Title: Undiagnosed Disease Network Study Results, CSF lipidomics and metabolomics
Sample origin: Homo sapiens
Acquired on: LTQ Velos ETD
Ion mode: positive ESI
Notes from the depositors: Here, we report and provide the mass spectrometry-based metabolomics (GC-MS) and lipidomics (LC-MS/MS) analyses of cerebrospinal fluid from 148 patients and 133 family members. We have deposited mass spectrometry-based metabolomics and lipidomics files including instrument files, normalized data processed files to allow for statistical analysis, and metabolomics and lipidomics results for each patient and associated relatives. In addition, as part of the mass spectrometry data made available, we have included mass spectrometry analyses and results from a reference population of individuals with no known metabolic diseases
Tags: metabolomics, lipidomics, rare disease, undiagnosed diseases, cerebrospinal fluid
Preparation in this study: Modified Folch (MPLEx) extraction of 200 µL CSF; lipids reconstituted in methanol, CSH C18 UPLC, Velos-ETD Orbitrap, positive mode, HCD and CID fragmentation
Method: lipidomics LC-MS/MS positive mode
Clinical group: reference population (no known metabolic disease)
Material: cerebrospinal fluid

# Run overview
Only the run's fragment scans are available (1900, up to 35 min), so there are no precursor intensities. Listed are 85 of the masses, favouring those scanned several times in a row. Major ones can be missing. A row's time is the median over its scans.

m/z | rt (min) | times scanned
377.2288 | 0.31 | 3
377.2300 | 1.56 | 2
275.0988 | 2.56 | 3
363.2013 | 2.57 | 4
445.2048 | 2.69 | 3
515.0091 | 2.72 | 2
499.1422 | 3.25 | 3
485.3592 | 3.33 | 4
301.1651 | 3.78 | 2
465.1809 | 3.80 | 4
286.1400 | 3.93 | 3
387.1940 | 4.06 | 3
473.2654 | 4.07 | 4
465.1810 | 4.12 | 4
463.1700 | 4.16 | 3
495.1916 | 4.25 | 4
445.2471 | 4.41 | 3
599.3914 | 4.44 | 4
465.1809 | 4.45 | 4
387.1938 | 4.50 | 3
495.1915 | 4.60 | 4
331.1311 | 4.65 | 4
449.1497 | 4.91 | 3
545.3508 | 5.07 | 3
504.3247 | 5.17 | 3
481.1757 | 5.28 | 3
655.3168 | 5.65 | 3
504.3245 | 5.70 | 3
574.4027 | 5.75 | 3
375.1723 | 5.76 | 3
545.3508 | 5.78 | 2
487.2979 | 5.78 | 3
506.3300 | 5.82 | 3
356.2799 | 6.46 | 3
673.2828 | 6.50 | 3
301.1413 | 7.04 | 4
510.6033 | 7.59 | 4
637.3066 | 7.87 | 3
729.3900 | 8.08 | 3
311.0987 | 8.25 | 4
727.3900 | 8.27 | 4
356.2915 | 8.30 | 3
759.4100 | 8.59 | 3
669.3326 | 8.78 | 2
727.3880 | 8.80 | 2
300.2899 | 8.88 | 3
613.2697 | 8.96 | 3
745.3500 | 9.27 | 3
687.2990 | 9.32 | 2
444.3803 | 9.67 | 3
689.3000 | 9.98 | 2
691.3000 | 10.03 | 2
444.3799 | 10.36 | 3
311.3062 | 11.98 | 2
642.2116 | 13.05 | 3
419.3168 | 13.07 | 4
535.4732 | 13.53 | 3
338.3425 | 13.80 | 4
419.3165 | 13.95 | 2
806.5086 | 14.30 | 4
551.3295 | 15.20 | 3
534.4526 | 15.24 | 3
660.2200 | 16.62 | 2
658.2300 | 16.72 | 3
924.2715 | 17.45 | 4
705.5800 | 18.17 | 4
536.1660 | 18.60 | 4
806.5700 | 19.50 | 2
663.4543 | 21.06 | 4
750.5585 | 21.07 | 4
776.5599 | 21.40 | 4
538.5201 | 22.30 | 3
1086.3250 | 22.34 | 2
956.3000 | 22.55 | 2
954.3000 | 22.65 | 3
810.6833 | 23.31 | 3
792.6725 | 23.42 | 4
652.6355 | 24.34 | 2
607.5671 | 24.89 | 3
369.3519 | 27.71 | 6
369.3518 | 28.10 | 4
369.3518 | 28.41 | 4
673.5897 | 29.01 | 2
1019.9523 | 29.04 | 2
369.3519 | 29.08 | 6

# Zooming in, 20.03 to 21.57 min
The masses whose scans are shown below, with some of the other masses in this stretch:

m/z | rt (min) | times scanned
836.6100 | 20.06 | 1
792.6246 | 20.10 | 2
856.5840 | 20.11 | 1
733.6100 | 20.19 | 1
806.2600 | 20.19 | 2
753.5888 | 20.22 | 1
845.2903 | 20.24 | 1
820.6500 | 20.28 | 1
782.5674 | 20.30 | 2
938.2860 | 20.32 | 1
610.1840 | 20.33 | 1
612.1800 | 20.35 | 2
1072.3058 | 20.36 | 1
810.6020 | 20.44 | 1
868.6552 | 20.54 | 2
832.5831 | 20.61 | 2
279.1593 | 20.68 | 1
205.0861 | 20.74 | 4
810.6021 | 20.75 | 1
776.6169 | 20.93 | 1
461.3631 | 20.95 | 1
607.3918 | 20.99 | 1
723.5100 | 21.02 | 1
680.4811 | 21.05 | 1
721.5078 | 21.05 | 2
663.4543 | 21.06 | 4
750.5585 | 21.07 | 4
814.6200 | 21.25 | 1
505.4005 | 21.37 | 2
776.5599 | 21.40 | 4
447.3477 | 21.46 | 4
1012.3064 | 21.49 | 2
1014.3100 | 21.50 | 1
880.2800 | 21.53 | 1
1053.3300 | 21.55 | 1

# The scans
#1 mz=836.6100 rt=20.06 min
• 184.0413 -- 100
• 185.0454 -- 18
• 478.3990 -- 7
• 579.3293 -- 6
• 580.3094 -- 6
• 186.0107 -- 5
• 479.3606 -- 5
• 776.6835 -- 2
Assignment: Best ion formula, uncertain: C44H86NO13+. A better scan would help confirm this.

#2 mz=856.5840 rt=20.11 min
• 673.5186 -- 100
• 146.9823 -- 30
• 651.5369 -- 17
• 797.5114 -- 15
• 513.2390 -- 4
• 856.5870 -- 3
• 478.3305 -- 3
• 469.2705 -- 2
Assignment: Fragment formulas: 651.5369 C43H71O4+, 146.9823 C2H5NaO4P+. Tentatively the lipid PC 40:6 (C48H84NO8P, [M+Na]+).

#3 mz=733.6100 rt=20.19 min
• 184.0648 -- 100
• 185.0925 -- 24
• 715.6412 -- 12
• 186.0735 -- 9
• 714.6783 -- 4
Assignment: Best ion formula, uncertain: C42H86O7P+. A better scan would help confirm this.

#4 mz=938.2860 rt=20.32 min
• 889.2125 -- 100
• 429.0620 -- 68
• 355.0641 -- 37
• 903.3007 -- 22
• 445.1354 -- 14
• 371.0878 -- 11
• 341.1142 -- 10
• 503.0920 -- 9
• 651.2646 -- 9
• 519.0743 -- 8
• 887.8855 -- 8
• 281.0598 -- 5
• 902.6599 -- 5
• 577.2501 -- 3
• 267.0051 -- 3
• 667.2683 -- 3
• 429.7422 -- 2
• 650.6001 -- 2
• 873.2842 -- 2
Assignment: Reads as siloxane background ion. A better scan would help confirm this.

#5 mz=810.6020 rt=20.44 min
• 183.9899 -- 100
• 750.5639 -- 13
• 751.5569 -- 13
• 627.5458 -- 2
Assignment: Best ion formula, uncertain: C46H85NO8P+. A better scan would help confirm this. Some main peaks are unassigned, so the spectrum may be mixed.

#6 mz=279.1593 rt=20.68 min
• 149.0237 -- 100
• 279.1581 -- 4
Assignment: C16H23O4+; most likely C16H22O4 as [M+H]+. No structure assigned. Class: Benzene and substituted derivatives.

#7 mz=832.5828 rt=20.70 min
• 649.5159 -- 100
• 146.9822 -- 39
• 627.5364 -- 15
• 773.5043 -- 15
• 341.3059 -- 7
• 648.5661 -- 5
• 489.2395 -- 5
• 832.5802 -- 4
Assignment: Tentatively the lipid PC 38:4 (C46H84NO8P, [M+Na]+).

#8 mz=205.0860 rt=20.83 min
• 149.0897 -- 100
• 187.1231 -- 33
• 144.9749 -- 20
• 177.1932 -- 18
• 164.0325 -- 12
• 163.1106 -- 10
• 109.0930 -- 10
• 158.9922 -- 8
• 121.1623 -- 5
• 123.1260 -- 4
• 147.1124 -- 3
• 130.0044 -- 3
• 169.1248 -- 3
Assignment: Best ion formula, uncertain: C12H13O3+. A better scan would help confirm this. Some main peaks are unassigned, so the spectrum may be mixed.

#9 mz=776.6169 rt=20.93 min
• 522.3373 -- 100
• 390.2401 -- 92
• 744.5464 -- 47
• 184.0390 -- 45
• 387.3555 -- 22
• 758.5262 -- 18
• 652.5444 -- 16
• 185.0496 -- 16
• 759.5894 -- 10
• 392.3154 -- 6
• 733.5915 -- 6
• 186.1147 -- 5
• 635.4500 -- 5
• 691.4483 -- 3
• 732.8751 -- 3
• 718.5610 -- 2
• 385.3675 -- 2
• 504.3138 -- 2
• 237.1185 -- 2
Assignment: Best ion formula, uncertain: C43H87NO8P+. A better scan would help confirm this. Some main peaks are unassigned, so the spectrum may be mixed.

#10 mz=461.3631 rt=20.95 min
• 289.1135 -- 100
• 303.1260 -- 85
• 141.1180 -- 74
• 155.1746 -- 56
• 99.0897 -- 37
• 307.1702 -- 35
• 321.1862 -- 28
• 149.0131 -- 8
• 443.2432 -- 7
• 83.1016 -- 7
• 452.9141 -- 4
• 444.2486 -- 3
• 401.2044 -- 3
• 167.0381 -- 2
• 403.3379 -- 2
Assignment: Ion formula C29H49O4+; adduct and structure open. A better scan would help confirm this. Some main peaks are unassigned, so the spectrum may be mixed.

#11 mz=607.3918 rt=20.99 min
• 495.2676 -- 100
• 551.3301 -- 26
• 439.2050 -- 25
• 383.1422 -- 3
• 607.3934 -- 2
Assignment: Peaks explained: 551.3301 C34H48O4P+, 495.2676 C30H40O4P+, 439.2050 C26H32O4P+. C38H56O4P+; most likely C38H55O4P as [M+H]+. No structure assigned.
Structure candidates for C38H55O4P [M+H]+, most likely first: CC(C)(C)c1ccc(OP(=O)(Oc2ccc(C(C)(C)C)cc2C(C)(C)C)Oc2ccc(C(C)(C)C)cc2C(C)(C)C)cc1 (in silico) (16%) | (2-tert-butylphenyl) bis(2,4-ditert-butylphenyl) phosphate, CC(C)(C)c1ccc(OP(=O)(Oc2ccccc2C(C)(C)C)Oc2ccc(C(C)(C)C)cc2C(C)(C)C)c(C(C)(C)C)c1 (4%) | not listed (80%)

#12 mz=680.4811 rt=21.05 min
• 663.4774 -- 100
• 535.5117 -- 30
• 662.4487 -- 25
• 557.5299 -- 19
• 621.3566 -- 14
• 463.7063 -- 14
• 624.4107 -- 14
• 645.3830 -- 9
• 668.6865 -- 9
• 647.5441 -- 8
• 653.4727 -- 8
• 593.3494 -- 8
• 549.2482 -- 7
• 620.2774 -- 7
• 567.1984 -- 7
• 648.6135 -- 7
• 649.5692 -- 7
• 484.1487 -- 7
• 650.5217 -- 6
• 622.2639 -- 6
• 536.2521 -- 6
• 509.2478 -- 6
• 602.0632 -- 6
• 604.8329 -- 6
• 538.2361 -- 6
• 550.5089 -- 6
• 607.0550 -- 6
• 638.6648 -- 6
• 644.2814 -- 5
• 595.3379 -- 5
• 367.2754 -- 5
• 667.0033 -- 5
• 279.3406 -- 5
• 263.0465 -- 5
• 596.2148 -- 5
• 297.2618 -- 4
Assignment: Best ion formula, uncertain: C42H67NO4P+. This ion alone may not settle the call.

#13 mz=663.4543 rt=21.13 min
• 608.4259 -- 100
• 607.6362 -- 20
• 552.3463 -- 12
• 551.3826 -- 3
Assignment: Ion formula C42H64O4P+; adduct and structure open. A better scan would help confirm this.

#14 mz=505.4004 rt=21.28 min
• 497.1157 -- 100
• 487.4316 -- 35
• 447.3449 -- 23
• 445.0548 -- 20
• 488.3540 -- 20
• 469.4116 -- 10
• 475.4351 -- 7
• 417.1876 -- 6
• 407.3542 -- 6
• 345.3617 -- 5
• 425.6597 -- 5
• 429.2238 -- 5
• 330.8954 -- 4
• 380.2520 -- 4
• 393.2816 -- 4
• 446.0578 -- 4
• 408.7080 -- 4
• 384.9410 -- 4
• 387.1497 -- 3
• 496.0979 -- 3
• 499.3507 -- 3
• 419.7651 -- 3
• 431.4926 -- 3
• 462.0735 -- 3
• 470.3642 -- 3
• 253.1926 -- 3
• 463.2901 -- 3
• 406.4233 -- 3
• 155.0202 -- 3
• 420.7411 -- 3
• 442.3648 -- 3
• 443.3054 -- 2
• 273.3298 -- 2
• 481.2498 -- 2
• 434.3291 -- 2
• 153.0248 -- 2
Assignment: Best ion formula, uncertain: C30H53N2O4+. A better scan would help confirm this. Some main peaks are unassigned, so the spectrum may be mixed.

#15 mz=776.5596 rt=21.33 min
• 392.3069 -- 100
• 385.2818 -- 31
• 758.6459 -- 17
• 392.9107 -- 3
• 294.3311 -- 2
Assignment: Best ion formula, uncertain: C45H79NO7P+. A better scan would help confirm this.

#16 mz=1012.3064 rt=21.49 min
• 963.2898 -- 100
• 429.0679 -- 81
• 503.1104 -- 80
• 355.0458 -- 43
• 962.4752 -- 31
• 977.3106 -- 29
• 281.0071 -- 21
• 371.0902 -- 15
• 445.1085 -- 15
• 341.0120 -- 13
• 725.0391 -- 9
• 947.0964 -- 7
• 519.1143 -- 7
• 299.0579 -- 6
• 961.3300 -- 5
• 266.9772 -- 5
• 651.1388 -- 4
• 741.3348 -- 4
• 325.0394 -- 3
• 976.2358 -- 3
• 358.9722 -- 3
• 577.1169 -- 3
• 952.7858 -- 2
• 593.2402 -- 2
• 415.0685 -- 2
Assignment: Reads as siloxane background ion. A better scan would help confirm this.

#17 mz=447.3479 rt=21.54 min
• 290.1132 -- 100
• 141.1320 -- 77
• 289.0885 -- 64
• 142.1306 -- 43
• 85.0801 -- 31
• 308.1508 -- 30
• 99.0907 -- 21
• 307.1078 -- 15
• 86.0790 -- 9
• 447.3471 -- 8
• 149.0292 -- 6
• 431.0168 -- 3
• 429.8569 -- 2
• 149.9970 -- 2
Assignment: Best ion formula, uncertain: C28H47O4+. A better scan would help confirm this. Some main peaks are unassigned, so the spectrum may be mixed.

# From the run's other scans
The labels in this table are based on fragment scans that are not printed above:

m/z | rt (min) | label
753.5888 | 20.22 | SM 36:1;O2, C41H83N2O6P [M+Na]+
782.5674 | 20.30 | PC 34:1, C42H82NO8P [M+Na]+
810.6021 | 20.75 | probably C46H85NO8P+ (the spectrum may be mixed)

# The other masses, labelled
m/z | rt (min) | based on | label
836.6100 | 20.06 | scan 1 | tentatively C44H86NO13+
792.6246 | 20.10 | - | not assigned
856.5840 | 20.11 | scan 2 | tentatively PC 40:6, C48H84NO8P [M+Na]+
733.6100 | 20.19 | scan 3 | tentatively C42H86O7P+
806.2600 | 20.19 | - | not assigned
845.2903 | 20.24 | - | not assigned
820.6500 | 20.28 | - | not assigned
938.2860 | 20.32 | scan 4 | probably a siloxane background ion
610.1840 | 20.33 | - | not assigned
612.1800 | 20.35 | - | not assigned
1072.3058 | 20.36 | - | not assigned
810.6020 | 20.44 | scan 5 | tentatively C46H85NO8P+ (the spectrum may be mixed)
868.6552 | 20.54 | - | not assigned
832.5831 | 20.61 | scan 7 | tentatively PC 38:4, C46H84NO8P [M+Na]+
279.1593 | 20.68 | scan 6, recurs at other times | probably C16H22O4 [M+H]+ (perhaps background, or a peak's tail)
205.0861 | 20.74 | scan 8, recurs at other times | tentatively C12H13O3+ (the spectrum may be mixed) (perhaps background, or a peak's tail)
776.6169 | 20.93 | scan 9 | tentatively C43H87NO8P+ (the spectrum may be mixed)
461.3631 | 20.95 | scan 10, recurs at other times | probably C29H49O4+ (the spectrum may be mixed) (perhaps background, or a peak's tail)
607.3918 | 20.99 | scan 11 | probably C38H55O4P [M+H]+
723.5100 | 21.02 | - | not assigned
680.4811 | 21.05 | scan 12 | tentatively C42H67NO4P+
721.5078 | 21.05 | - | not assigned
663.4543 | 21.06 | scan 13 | probably C42H64O4P+
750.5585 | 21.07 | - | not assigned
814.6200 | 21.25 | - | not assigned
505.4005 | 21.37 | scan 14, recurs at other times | tentatively C30H53N2O4+ (the spectrum may be mixed) (perhaps background, or a peak's tail)
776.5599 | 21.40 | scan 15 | tentatively C45H79NO7P+
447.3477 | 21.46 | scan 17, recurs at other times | tentatively C28H47O4+ (the spectrum may be mixed) (perhaps background, or a peak's tail)
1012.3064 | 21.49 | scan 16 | probably a siloxane background ion
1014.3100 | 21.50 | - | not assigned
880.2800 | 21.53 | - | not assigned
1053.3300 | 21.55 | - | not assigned